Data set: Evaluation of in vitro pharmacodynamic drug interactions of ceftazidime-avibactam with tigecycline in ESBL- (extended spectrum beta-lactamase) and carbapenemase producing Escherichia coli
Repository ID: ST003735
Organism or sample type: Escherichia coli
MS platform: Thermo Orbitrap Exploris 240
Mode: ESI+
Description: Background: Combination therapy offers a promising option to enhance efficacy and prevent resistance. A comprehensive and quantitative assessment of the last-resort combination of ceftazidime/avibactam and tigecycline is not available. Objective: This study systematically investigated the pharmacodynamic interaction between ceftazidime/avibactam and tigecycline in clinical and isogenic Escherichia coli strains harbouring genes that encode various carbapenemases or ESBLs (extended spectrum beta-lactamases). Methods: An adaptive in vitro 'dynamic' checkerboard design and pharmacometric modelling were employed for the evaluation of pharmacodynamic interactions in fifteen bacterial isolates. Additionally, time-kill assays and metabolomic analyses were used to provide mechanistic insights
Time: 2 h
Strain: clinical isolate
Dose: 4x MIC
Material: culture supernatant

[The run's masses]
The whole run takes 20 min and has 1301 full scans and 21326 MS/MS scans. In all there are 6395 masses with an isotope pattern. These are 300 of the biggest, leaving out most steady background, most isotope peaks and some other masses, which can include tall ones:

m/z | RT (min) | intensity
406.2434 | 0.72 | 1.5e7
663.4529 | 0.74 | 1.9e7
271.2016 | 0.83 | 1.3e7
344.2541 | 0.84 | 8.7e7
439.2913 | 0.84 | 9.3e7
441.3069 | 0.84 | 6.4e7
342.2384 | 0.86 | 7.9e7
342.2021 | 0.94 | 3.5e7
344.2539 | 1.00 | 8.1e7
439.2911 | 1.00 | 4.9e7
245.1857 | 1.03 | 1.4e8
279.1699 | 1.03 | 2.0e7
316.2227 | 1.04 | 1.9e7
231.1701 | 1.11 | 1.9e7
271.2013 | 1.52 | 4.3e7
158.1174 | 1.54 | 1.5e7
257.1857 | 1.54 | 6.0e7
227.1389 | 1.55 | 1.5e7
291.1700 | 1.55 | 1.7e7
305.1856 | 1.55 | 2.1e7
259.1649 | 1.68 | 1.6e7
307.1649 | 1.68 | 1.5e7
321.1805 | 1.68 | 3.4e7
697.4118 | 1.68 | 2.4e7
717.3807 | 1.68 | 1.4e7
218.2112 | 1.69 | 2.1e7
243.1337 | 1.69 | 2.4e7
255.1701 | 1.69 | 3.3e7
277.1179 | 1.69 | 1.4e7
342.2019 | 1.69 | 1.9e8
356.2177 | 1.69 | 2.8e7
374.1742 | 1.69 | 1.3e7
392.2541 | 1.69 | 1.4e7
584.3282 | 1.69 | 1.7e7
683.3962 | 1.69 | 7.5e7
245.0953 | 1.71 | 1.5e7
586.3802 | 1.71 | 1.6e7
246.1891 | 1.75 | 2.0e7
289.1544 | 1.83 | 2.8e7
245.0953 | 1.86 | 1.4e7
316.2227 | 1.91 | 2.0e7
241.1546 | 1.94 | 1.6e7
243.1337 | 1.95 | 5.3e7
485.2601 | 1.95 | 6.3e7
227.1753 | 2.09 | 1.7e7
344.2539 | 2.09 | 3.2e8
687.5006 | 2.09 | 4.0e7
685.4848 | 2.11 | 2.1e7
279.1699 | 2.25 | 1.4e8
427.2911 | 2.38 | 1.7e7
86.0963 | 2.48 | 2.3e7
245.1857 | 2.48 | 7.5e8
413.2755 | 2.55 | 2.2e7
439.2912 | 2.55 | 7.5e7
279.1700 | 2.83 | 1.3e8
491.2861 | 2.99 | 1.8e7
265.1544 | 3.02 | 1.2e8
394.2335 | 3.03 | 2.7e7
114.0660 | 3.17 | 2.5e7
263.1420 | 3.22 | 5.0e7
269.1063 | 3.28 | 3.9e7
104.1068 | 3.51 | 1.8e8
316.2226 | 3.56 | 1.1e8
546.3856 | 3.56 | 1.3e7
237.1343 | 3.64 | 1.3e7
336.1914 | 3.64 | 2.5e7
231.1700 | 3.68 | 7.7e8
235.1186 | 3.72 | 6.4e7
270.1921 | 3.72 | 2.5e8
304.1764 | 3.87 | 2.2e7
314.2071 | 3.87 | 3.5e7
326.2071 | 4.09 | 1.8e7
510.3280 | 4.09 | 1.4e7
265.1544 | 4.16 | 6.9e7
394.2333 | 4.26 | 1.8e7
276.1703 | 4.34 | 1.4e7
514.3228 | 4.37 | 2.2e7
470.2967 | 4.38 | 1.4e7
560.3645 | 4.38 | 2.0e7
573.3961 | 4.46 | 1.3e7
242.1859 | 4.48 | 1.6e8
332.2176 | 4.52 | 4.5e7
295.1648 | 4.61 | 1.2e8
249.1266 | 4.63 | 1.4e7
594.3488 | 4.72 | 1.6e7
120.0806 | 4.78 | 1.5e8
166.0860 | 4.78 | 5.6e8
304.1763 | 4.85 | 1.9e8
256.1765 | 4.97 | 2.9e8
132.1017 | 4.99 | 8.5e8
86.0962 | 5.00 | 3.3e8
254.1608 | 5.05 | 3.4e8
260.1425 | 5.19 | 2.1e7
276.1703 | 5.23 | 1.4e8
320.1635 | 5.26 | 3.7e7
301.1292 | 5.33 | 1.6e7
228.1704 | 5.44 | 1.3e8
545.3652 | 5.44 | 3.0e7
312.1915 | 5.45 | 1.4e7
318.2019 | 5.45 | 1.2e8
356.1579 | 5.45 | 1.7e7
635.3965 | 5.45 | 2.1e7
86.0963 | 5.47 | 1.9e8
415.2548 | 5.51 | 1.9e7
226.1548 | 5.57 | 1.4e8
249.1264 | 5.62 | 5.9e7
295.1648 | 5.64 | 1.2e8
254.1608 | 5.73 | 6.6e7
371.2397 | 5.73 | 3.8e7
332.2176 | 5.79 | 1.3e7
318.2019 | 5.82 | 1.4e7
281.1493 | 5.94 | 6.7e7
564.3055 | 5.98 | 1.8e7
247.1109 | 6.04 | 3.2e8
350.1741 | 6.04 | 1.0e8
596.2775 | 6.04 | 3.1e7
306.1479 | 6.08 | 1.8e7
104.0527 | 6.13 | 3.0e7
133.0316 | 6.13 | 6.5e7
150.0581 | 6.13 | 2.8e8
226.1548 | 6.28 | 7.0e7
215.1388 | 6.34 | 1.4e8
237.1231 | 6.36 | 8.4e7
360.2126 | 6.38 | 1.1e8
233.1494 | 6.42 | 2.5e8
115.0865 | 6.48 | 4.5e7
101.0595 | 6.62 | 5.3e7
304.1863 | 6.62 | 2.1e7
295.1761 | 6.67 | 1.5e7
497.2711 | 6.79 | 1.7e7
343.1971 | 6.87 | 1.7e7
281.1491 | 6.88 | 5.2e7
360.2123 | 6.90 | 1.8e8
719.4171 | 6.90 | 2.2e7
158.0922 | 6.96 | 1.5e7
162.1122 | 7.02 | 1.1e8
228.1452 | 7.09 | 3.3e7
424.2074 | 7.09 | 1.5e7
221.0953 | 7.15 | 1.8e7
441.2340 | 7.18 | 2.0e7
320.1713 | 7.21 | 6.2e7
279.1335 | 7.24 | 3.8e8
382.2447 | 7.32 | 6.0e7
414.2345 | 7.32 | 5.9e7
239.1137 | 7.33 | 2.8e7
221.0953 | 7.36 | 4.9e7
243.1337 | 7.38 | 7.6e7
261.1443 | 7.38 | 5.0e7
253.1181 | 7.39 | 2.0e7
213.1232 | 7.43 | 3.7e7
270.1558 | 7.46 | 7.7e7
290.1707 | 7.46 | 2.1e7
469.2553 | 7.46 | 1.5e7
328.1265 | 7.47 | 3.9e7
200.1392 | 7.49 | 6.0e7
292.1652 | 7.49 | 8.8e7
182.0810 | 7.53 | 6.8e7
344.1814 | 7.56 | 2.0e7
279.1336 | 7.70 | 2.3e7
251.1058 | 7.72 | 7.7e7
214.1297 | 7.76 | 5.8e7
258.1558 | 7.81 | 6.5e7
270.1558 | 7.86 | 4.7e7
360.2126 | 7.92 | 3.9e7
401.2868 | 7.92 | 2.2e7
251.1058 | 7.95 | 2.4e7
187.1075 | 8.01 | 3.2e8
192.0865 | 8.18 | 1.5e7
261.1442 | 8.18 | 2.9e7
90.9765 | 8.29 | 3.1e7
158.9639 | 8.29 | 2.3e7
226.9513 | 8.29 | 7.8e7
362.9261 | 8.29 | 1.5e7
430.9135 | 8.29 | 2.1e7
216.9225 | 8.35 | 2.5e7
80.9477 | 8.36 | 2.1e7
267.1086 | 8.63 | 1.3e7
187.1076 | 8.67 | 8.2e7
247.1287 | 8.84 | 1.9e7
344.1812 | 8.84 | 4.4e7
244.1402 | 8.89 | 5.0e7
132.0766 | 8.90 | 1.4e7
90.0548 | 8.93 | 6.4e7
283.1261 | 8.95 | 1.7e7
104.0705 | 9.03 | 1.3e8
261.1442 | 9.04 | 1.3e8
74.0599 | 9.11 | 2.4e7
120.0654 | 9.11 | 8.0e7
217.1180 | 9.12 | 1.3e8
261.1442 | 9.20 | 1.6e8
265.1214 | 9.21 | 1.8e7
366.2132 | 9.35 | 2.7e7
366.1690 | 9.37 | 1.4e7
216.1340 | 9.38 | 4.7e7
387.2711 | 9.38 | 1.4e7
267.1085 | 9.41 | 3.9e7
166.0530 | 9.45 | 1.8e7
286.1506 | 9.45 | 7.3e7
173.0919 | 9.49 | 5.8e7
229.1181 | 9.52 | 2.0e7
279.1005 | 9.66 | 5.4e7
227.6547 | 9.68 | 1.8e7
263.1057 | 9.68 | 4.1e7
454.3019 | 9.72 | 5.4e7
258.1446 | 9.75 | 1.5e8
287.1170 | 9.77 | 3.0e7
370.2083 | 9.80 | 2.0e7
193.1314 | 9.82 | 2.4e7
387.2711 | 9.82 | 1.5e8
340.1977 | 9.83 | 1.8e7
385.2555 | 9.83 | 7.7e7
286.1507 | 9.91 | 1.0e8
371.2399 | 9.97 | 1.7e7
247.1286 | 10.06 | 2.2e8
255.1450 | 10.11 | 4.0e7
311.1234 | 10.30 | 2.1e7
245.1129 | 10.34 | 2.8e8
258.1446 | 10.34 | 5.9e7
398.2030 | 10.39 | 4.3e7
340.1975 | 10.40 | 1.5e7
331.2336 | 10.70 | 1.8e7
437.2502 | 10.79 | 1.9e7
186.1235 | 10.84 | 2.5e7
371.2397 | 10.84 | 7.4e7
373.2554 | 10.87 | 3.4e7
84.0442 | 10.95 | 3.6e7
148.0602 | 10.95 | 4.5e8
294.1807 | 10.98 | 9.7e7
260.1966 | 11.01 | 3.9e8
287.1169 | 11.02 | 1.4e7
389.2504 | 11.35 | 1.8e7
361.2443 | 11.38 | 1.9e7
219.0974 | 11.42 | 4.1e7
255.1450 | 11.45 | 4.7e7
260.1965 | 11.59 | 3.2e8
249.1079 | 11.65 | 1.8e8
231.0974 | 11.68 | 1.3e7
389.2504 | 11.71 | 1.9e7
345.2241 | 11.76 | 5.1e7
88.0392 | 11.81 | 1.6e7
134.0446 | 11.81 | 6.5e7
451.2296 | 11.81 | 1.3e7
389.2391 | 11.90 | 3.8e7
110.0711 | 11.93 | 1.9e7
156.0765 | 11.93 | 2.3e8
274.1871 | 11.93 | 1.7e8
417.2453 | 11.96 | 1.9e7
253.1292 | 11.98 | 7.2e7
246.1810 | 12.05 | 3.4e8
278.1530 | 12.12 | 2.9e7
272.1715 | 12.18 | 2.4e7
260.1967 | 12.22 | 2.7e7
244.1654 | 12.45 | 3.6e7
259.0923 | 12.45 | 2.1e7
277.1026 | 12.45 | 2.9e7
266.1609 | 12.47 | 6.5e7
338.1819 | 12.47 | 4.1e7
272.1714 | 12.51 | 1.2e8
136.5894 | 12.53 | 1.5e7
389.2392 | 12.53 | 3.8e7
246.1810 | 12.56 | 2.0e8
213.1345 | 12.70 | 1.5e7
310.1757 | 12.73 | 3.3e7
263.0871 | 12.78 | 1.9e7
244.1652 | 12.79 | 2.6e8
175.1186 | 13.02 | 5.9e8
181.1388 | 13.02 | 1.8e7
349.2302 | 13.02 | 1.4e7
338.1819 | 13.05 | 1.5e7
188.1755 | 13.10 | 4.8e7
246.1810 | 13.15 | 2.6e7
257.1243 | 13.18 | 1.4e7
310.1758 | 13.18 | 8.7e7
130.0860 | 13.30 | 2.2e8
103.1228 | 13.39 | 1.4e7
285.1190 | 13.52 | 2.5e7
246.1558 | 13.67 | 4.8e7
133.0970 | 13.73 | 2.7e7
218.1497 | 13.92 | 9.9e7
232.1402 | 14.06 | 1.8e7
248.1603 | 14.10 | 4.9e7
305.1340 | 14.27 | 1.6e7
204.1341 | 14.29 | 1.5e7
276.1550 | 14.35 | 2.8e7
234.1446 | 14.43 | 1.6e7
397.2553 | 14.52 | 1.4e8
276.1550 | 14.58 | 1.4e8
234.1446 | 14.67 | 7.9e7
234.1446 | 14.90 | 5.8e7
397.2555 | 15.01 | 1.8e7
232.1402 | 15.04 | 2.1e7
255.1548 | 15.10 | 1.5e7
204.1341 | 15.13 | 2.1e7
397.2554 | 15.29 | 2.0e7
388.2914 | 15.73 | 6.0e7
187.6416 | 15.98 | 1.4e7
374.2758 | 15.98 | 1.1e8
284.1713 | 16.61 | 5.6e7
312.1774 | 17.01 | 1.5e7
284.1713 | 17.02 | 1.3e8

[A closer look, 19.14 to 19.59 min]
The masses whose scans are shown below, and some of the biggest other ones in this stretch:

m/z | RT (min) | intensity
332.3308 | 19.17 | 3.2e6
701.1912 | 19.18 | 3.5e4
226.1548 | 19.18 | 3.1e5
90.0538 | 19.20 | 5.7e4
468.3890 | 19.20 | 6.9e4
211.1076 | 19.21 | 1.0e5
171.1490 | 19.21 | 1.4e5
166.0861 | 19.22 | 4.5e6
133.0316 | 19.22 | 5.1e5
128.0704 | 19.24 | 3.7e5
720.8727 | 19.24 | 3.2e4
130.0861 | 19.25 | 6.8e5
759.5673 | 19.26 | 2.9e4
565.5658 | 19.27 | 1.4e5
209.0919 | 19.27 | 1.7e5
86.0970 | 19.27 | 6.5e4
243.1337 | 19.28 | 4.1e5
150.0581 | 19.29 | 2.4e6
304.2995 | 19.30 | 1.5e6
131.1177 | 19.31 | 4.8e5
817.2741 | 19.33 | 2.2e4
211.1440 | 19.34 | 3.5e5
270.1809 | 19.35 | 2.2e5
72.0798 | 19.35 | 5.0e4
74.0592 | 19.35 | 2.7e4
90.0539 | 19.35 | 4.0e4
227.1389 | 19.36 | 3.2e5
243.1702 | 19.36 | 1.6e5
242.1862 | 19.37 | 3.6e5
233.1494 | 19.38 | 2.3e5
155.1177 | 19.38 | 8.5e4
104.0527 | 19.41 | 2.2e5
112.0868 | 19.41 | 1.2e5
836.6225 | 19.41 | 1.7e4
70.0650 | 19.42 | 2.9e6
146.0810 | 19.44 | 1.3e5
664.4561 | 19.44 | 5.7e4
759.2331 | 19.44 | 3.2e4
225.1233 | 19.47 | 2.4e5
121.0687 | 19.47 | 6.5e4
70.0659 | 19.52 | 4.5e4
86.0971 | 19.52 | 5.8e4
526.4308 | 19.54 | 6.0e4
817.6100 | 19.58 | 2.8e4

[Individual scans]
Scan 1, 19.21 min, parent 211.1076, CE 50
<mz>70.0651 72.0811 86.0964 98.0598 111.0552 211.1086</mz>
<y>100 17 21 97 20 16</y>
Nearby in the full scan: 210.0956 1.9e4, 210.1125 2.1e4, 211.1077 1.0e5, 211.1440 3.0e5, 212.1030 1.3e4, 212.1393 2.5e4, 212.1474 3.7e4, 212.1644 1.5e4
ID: Composition C10H15N2O3+; not identified further.
Peak formulas, by exact mass: 70.0651 = C4H8N+ | 72.0811 = C4H10N+ | 86.0964 = C5H12N+ | 98.0598 = C5H8NO+ | 111.0552 = C5H7N2O+ | 211.1086 = C10H15N2O3+ (precursor)
Chance of each structure for C10H14N2O3 [M+H]+: Cyclic-Pro-hyp, O=C1C2CC(O)CN2C(=O)C2CCCN12, p=11% | other, p=89%

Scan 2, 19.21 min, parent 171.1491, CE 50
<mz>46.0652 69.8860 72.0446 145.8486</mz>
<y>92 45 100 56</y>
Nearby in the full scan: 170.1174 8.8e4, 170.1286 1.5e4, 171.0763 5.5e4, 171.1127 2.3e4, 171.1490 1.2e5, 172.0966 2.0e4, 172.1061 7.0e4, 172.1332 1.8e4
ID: Ion C9H19N2O+, likely [M+H]+ of C9H18N2O; structure open.
Peak formulas, by exact mass: 46.0652 = C2H8N+ | 72.0446 = C3H6NO+ (C6H13N lost)

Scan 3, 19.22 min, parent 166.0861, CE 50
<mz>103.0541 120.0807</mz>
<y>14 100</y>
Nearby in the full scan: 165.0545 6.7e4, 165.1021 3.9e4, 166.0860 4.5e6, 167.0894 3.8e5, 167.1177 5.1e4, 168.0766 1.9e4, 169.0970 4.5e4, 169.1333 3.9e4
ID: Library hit: Phenylalanine; C9H11NO2; [M+H]+; NC(Cc1ccccc1)C(=O)O.
Peak formulas, by exact mass: 103.0541 = C8H7+ (CH5NO2 lost) | 120.0807 = C8H10N+ (CH2O2 lost)

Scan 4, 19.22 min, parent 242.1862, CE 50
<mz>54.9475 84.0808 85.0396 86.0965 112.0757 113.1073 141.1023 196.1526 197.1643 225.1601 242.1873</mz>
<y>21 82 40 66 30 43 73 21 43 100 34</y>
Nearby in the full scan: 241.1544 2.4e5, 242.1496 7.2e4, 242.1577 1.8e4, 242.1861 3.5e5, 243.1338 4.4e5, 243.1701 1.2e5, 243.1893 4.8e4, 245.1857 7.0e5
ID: Composition C12H24N3O2+; not identified further.
Peak formulas, by exact mass: 84.0808 = C5H10N+ | 85.0396 = C3H5N2O+ | 86.0965 = C5H12N+ | 112.0757 = C6H10NO+ | 113.1073 = C6H13N2+ | 141.1023 = C7H13N2O+ | 197.1643 = C11H21N2O+ (CH3NO lost) | 225.1601 = C12H21N2O2+ (NH3 lost) | 242.1873 = C12H24N3O2+ (precursor)

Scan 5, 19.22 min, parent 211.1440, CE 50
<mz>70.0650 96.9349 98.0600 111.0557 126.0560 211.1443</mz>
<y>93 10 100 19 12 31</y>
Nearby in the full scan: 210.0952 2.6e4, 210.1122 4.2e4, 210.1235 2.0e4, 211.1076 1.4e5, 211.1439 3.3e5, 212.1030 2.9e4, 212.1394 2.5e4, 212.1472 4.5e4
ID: Composition C11H19N2O2+; not identified further. Likely class: Carboxylic acids and derivatives.
Peak formulas, by exact mass: 70.0650 = C4H8N+ | 98.0600 = C5H8NO+ | 111.0557 = C5H7N2O+ | 211.1443 = C11H19N2O2+ (precursor)

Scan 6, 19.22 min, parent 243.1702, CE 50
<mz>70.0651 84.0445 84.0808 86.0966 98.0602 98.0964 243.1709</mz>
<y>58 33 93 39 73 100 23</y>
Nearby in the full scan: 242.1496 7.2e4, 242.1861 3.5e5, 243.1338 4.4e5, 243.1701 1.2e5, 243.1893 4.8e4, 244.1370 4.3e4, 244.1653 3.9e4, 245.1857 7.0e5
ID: Composition C12H23N2O3+; not identified further.
Peak formulas, by exact mass: 70.0651 = C4H8N+ | 84.0445 = C4H6NO+ | 84.0808 = C5H10N+ | 86.0966 = C5H12N+ | 98.0602 = C5H8NO+ | 98.0964 = C6H12N+ | 243.1709 = C12H23N2O3+ (precursor)

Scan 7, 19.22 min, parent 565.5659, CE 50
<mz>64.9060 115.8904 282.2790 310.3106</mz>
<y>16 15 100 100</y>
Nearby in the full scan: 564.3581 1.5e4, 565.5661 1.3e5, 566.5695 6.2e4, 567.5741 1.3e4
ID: Composition C36H73N2O2+; not identified further.
Peak formulas, by exact mass: 282.2790 = C18H36NO+ | 310.3106 = C20H40NO+
Chance of each structure for C36H72N2O2 [M+H]+: N-[2-(hexadecanoylamino)ethyl]octadecanamide, CCCCCCCCCCCCCCCCCC(=O)NCCNC(=O)CCCCCCCCCCCCCCC, p=37% | N-[4-(hexadecanoylamino)butyl]hexadecanamide, CCCCCCCCCCCCCCCC(=O)NCCCCNC(=O)CCCCCCCCCCCCCCC, p=5% | other, p=58%

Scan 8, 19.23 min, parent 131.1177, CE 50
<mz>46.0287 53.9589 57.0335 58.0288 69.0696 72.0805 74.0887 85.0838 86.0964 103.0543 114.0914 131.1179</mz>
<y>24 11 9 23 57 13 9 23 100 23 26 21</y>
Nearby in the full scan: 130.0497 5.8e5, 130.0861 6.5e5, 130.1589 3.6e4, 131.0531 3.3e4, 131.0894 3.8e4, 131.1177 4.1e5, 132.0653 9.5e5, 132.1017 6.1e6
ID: Ion C6H15N2O+, likely [M+H]+ of C6H14N2O; structure open. Likely class: Carboxylic acids and derivatives.
Peak formulas, by exact mass: 46.0287 = CH4NO+ (C5H11N lost) | 57.0335 = C3H5O+ (C3H10N2 lost) | 58.0288 = C2H4NO+ (C4H11N lost) | 69.0696 = C5H9+ (CH6N2O lost) | 72.0805 = C4H10N+ (C2H5NO lost) | 86.0964 = C5H12N+ (CH3NO lost) | 114.0914 = C6H12NO+ (NH3 lost) | 131.1179 = C6H15N2O+ (precursor)
Chance of each structure for C6H14N2O [M+H]+: N-(5-aminopentyl)formamide, NCCCCCNC=O, p=45% | other, p=55%

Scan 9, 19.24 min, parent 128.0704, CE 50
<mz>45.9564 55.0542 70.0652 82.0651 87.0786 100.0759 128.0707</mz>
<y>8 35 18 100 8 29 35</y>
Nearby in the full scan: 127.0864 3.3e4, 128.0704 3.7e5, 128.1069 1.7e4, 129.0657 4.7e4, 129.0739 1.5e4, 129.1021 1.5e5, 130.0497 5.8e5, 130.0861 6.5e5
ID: Composition C6H10NO2+; not identified further.
Peak formulas, by exact mass: 55.0542 = C4H7+ (C2H3NO2 lost) | 70.0652 = C4H8N+ (C2H2O2 lost) | 82.0651 = C5H8N+ (CH2O2 lost) | 100.0759 = C5H10NO+ (CO lost) | 128.0707 = C6H10NO2+ (precursor)

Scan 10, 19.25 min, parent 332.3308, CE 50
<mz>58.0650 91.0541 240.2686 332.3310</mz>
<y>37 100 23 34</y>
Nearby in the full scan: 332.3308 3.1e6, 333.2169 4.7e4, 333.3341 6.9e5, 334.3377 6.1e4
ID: [M]+ of C23H42N: Benzyl-dimethyl-tetradecylammonium, CCCCCCCCCCCCCC[N+](C)(C)Cc1ccccc1, or an isomer much like it.
Peak formulas, by exact mass: 58.0650 = C3H8N+ | 91.0541 = C7H7+ | 240.2686 = C16H34N+ (C7H8 lost) | 332.3310 = C23H42N+ (precursor)

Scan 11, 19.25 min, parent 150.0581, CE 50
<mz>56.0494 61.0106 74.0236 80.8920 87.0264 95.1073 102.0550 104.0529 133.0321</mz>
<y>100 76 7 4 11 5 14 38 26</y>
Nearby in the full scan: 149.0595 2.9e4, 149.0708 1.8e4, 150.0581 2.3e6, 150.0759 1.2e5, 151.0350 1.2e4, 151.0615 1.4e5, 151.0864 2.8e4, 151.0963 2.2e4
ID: Putatively Methionine (C5H11NO2S, [M+H]+): CSCCC(N)C(=O)O Regioisomers cannot be ruled out by MS2.
Peak formulas, by exact mass: 56.0494 = C3H6N+ (C2H6O2S lost) | 61.0106 = C2H5S+ (C3H7NO2 lost) | 74.0236 = C2H4NO2+ (C3H8S lost) | 87.0264 = C4H7S+ (CH5NO2 lost) | 102.0550 = C4H8NO2+ (CH4S lost) | 104.0529 = C4H10NS+ (CH2O2 lost) | 133.0321 = C5H9O2S+ (NH3 lost)

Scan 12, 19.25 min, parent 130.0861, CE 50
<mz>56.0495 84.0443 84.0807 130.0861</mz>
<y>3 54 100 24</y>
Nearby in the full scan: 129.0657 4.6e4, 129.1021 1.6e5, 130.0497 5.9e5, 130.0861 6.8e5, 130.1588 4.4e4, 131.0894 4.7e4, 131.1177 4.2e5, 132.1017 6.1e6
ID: Composition C6H12NO2+; not identified further. Likely class: Carboxylic acids and derivatives.
Peak formulas, by exact mass: 84.0443 = C4H6NO+ (C2H6O lost) | 84.0807 = C5H10N+ (CH2O2 lost) | 130.0861 = C6H12NO2+ (precursor)

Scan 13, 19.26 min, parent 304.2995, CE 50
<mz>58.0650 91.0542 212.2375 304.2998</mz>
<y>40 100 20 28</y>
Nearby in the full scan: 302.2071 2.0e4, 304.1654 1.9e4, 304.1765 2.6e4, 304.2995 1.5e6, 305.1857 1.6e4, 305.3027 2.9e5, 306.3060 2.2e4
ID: Composition C21H38N+; not identified further. Likely class: Benzene and substituted derivatives.
Peak formulas, by exact mass: 58.0650 = C3H8N+ | 91.0542 = C7H7+ | 212.2375 = C14H30N+ (C7H8 lost) | 304.2998 = C21H38N+ (precursor)

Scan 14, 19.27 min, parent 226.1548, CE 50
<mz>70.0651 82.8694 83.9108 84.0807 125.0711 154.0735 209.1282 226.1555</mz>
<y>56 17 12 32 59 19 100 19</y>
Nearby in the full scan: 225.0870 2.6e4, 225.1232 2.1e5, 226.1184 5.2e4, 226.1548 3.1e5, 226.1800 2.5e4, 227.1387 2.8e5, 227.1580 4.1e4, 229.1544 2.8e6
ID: Ion C11H20N3O2+, likely [M+H]+ of C11H19N3O2; structure open.
Peak formulas, by exact mass: 70.0651 = C4H8N+ | 84.0807 = C5H10N+ | 125.0711 = C6H9N2O+ | 154.0735 = C7H10N2O2+• | 209.1282 = C11H17N2O2+ (NH3 lost) | 226.1555 = C11H20N3O2+ (precursor)

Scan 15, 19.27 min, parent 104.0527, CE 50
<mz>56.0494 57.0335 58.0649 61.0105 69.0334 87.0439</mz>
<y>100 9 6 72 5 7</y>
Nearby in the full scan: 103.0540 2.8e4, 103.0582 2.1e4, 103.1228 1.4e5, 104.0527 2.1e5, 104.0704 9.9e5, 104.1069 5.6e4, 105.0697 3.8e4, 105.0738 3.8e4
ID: Composition C4H10NS+; not identified further. Possibly formed in the source.
Peak formulas, by exact mass: 56.0494 = C3H6N+ (CH4S lost) | 58.0649 = C3H8N+ (CH2S lost) | 61.0105 = C2H5S+ (C2H5N lost)

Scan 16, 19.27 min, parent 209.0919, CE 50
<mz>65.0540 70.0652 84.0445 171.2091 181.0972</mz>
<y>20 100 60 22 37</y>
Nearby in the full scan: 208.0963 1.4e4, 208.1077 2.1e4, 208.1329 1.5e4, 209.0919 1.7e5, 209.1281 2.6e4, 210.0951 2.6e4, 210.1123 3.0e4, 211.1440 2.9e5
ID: Composition C10H13N2O3+; not identified further.
Peak formulas, by exact mass: 70.0652 = C4H8N+ | 84.0445 = C4H6NO+ | 181.0972 = C9H13N2O2+ (CO lost)
Chance of each structure for C10H14N2O4 [M+H-H2O]+: PyroGlu-Pro, O=C1CCC(C(=O)N2CCCC2C(=O)O)N1, p=15% | other, p=85%

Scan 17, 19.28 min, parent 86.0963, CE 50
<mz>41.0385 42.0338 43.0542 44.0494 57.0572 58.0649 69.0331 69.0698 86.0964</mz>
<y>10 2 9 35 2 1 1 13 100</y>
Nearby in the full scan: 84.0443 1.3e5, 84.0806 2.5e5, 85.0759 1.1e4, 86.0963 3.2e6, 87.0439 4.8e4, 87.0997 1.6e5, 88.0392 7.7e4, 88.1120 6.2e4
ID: Composition C5H12N+; not identified further. Possibly formed in the source.
Peak formulas, by exact mass: 41.0385 = C3H5+ (C2H7N lost) | 42.0338 = C2H4N+ (C3H8 lost) | 43.0542 = C3H7+ (C2H5N lost) | 44.0494 = C2H6N+ (C3H6 lost) | 69.0698 = C5H9+ (NH3 lost) | 86.0964 = C5H12N+ (precursor)

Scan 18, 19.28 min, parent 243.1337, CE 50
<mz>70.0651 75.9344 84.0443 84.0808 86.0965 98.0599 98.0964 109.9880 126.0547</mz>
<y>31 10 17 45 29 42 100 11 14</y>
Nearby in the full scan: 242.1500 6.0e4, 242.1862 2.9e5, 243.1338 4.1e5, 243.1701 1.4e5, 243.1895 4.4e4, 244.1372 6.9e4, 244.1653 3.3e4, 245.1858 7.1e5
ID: Composition C11H19N2O4+; not identified further.
Peak formulas, by exact mass: 70.0651 = C4H8N+ | 84.0443 = C4H6NO+ | 84.0808 = C5H10N+ | 86.0965 = C5H12N+ | 98.0599 = C5H8NO+ | 98.0964 = C6H12N+ | 109.9880 = C4NO3+ | 126.0547 = C6H8NO2+

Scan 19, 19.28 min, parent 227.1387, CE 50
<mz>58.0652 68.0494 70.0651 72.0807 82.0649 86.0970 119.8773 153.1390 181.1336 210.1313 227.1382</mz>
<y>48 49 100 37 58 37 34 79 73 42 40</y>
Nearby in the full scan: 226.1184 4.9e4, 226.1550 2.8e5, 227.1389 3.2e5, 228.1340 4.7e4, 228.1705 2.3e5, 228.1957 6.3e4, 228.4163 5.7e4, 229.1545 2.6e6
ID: Ion C11H19N2O3+, likely [M+H]+ of C11H18N2O3; structure open.
Peak formulas, by exact mass: 58.0652 = C3H8N+ | 68.0494 = C4H6N+ | 70.0651 = C4H8N+ | 72.0807 = C4H10N+ | 82.0649 = C5H8N+ | 86.0970 = C5H12N+ | 153.1390 = C9H17N2+ (C2H2O3 lost) | 181.1336 = C10H17N2O+ (CH2O2 lost) | 227.1382 = C11H19N2O3+ (precursor)
Chance of each structure for C11H18N2O3 [M+H]+: cyclo(L-Leu-L-4-Hyp), CC(C)CC1NC(=O)C2CC(O)CN2C1=O, p=12% | CC(C)CC1NC(=O)C2C(O)CCN2C1=O, p=10% | CCC(C)C1NC(=O)C2C(O)CCN2C1=O, p=7% | CCC(C)C1NC(=O)C2CCC(O)N2C1=O, p=4% | Staphyloamide A, CCC(C)C1NC(=O)C2(O)CCCN2C1=O, p=4% | other, p=63%

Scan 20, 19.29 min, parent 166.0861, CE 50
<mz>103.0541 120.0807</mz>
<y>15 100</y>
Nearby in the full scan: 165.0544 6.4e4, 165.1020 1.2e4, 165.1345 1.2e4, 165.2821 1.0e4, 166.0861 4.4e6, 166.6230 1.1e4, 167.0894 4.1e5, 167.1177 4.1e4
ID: [M+H]+ of Phenylalanine (C9H11NO2); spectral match. NC(Cc1ccccc1)C(=O)O.
Peak formulas, by exact mass: 103.0541 = C8H7+ (CH5NO2 lost) | 120.0807 = C8H10N+ (CH2O2 lost)

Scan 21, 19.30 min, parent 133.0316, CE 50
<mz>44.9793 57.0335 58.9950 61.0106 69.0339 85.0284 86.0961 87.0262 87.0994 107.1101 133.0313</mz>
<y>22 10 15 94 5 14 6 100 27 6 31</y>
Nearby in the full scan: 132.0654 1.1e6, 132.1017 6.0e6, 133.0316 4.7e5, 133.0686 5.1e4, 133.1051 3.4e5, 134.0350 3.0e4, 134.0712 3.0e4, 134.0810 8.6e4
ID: Composition C5H9O2S+; not identified further.
Peak formulas, by exact mass: 44.9793 = CHS+ (C4H8O2 lost) | 57.0335 = C3H5O+ (C2H4OS lost) | 58.9950 = C2H3S+ (C3H6O2 lost) | 61.0106 = C2H5S+ (C3H4O2 lost) | 69.0339 = C4H5O+ (CH4OS lost) | 85.0284 = C4H5O2+ (CH4S lost) | 87.0262 = C4H7S+ (CH2O2 lost) | 133.0313 = C5H9O2S+ (precursor)

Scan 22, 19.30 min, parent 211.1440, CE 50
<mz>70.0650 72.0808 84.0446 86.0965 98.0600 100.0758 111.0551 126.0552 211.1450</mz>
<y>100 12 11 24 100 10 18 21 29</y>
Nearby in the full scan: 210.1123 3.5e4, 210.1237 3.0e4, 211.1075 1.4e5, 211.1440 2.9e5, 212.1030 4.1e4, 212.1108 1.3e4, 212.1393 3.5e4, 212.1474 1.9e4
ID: Composition C11H19N2O2+; not identified further. Likely class: Carboxylic acids and derivatives.
Peak formulas, by exact mass: 70.0650 = C4H8N+ | 72.0808 = C4H10N+ | 84.0446 = C4H6NO+ | 86.0965 = C5H12N+ | 98.0600 = C5H8NO+ | 100.0758 = C5H10NO+ | 111.0551 = C5H7N2O+ | 126.0552 = C6H8NO2+ (C5H11N lost) | 211.1450 = C11H19N2O2+ (precursor)

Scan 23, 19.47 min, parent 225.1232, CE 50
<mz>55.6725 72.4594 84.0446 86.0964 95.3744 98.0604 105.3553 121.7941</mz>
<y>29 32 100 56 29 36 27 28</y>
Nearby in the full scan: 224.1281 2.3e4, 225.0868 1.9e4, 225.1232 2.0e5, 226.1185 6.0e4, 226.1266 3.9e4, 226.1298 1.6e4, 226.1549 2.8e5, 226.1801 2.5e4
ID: Composition C11H17N2O3+; not identified further.
Peak formulas, by exact mass: 84.0446 = C4H6NO+ | 86.0964 = C5H12N+ | 98.0604 = C5H8NO+

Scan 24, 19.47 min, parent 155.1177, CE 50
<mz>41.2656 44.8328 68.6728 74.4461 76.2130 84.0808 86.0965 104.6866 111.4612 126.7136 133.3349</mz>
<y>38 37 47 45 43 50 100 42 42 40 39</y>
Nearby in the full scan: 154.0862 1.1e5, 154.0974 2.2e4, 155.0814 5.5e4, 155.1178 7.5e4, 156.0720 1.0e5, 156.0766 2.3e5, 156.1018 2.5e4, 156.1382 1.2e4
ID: Composition C8H15N2O+; not identified further. Some main peaks are unassigned, so the spectrum may be mixed.

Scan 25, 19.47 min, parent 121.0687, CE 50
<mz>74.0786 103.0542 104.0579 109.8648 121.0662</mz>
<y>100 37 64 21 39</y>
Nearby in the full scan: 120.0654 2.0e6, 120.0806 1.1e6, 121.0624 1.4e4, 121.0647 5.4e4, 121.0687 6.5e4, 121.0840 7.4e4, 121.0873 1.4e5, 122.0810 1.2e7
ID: Composition C4H10NO3+; not identified further. What was isolated is the M+1 isotope of that ion. The spectrum may be mixed.

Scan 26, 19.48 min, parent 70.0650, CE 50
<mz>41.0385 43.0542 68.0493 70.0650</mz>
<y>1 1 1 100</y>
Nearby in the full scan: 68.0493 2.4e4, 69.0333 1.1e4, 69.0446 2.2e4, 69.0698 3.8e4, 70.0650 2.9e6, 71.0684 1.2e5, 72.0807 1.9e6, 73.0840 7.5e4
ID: Composition C4H8N+; not identified further.
Peak formulas, by exact mass: 41.0385 = C3H5+ (CH3N lost) | 43.0542 = C3H7+ (HCN lost) | 70.0650 = C4H8N+ (precursor)

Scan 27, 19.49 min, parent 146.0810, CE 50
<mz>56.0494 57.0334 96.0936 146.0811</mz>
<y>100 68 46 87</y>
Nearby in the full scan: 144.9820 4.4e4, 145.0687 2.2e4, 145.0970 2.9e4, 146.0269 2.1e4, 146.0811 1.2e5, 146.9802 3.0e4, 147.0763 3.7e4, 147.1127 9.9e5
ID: Ion C6H12NO3+, likely [M+H]+ of C6H11NO3; structure open.
Peak formulas, by exact mass: 56.0494 = C3H6N+ (C3H6O3 lost) | 57.0334 = C3H5O+ (C3H7NO2 lost) | 146.0811 = C6H12NO3+ (precursor)

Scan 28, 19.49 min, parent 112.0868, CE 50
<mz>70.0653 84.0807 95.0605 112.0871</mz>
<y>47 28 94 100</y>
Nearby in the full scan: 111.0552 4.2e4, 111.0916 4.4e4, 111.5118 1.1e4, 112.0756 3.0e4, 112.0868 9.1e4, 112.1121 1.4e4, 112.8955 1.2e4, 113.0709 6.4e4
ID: Ion C5H10N3+, likely [M+H]+ of C5H9N3; structure open.
Peak formulas, by exact mass: 70.0653 = C4H8N+ (CH2N2 lost) | 95.0605 = C5H7N2+ (NH3 lost) | 112.0871 = C5H10N3+ (precursor)
Chance of each structure for C5H9N3 [M+H]+: Betazole, NCCc1ccn[nH]1, p=14% | other, p=86%

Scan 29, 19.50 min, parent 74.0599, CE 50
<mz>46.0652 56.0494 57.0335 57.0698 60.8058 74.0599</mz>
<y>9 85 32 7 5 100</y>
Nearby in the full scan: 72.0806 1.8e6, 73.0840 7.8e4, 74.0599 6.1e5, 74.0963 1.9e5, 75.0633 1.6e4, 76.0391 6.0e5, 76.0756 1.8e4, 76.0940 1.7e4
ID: Ion C3H8NO+, likely [M+H]+ of C3H7NO; structure open.
Peak formulas, by exact mass: 46.0652 = C2H8N+ (CO lost) | 56.0494 = C3H6N+ (H2O lost) | 57.0335 = C3H5O+ (NH3 lost) | 74.0599 = C3H8NO+ (precursor)
Chance of each structure for C3H7NO [M+H]+: Aminoacetone, CC(=O)CN, p=39% | Propanamide, CCC(N)=O, p=9% | 2-aminoprop-2-en-1-ol, C=C(N)CO, p=3% | other, p=49%

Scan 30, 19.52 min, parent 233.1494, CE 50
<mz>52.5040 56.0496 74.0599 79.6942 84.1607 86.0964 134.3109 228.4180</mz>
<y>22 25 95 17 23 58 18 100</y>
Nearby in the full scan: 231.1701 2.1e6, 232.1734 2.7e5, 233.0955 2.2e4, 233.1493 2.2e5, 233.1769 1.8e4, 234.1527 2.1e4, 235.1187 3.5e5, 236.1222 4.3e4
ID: Ion C10H21N2O4+, likely [M+H]+ of C10H20N2O4; structure open. Some main peaks are unassigned, so the spectrum may be mixed.

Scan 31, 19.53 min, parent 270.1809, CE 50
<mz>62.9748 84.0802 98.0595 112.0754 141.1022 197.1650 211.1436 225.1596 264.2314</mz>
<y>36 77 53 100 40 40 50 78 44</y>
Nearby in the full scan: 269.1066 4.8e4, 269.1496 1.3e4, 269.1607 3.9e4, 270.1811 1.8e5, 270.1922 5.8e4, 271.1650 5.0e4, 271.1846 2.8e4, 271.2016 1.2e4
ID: Best ion formula, uncertain: C13H24N3O3+.
Peak formulas, by exact mass: 84.0802 = C5H10N+ | 98.0595 = C5H8NO+ | 112.0754 = C6H10NO+ | 141.1022 = C7H13N2O+ | 197.1650 = C11H21N2O+ (C2H3NO2 lost) | 211.1436 = C11H19N2O2+ (C2H5NO lost) | 225.1596 = C12H21N2O2+ (CH3NO lost)

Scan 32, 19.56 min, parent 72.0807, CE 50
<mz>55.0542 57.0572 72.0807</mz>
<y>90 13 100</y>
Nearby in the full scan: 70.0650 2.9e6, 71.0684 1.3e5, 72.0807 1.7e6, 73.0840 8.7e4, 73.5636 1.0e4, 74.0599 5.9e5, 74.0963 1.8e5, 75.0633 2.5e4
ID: Composition C4H10N+; not identified further. Possibly formed in the source.
Peak formulas, by exact mass: 55.0542 = C4H7+ (NH3 lost) | 72.0807 = C4H10N+ (precursor)

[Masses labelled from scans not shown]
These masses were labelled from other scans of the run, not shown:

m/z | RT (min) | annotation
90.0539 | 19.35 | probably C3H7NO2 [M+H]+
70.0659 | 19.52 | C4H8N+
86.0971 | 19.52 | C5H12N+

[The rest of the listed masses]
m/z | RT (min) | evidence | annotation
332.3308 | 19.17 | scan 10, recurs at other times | Benzyl-dimethyl-tetradecylammonium or an isomer, C23H42N [M]+, usually a lab contaminant (perhaps background, or a peak's tail)
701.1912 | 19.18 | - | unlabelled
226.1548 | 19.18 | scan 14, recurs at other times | probably C11H19N3O2 [M+H]+ (perhaps background, or a peak's tail)
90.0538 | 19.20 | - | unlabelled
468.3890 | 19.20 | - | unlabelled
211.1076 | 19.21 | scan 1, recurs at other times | C10H15N2O3+ (perhaps background, or a peak's tail)
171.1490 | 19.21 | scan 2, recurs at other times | probably C9H18N2O [M+H]+ (perhaps background, or a peak's tail)
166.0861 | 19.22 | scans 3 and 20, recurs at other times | putatively Phenylalanine, C9H11NO2 [M+H]+ (perhaps background, or a peak's tail)
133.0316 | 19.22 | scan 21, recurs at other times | C5H9O2S+ (perhaps background, or a peak's tail)
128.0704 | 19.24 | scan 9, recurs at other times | C6H10NO2+ (perhaps background, or a peak's tail)
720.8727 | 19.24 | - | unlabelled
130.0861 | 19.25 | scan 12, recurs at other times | C6H12NO2+ (perhaps background, or a peak's tail)
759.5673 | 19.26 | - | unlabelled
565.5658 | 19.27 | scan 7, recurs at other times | C36H73N2O2+ (perhaps background, or a peak's tail)
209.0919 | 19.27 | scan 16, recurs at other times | C10H13N2O3+ (perhaps background, or a peak's tail)
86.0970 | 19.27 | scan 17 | C5H12N+
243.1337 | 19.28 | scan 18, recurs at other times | C11H19N2O4+ (perhaps background, or a peak's tail)
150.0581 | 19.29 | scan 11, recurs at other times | putatively Methionine, C5H11NO2S [M+H]+ (perhaps background, or a peak's tail)
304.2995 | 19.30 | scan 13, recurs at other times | C21H38N+ (perhaps background, or a peak's tail)
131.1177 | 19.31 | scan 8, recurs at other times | probably C6H14N2O [M+H]+ (perhaps background, or a peak's tail)
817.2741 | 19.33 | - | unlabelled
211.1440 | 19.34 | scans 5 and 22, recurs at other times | C11H19N2O2+ (perhaps background, or a peak's tail)
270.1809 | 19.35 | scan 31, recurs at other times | tentatively C13H24N3O3+ (perhaps background, or a peak's tail)
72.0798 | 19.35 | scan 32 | C4H10N+
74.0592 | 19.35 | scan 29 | probably C3H7NO [M+H]+
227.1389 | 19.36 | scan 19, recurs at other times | probably C11H18N2O3 [M+H]+ (perhaps background, or a peak's tail)
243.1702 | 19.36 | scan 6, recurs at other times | C12H23N2O3+ (perhaps background, or a peak's tail)
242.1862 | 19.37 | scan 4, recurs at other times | C12H24N3O2+ (perhaps background, or a peak's tail)
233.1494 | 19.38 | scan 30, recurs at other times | probably C10H20N2O4 [M+H]+ (the spectrum may be mixed) (perhaps background, or a peak's tail)
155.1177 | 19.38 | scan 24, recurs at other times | probably C8H15N2O+ (the spectrum may be mixed) (perhaps background, or a peak's tail)
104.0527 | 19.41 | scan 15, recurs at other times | C4H10NS+ (perhaps background, or a peak's tail)
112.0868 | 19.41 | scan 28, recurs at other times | probably C5H9N3 [M+H]+ (perhaps background, or a peak's tail)
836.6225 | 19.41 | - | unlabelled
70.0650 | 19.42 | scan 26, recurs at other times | C4H8N+ (perhaps background, or a peak's tail)
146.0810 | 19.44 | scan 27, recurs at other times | probably C6H11NO3 [M+H]+ (perhaps background, or a peak's tail)
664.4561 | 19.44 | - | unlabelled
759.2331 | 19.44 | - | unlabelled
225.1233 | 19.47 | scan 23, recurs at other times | C11H17N2O3+ (perhaps background, or a peak's tail)
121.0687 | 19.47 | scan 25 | perhaps an isotope peak of C4H10NO3+
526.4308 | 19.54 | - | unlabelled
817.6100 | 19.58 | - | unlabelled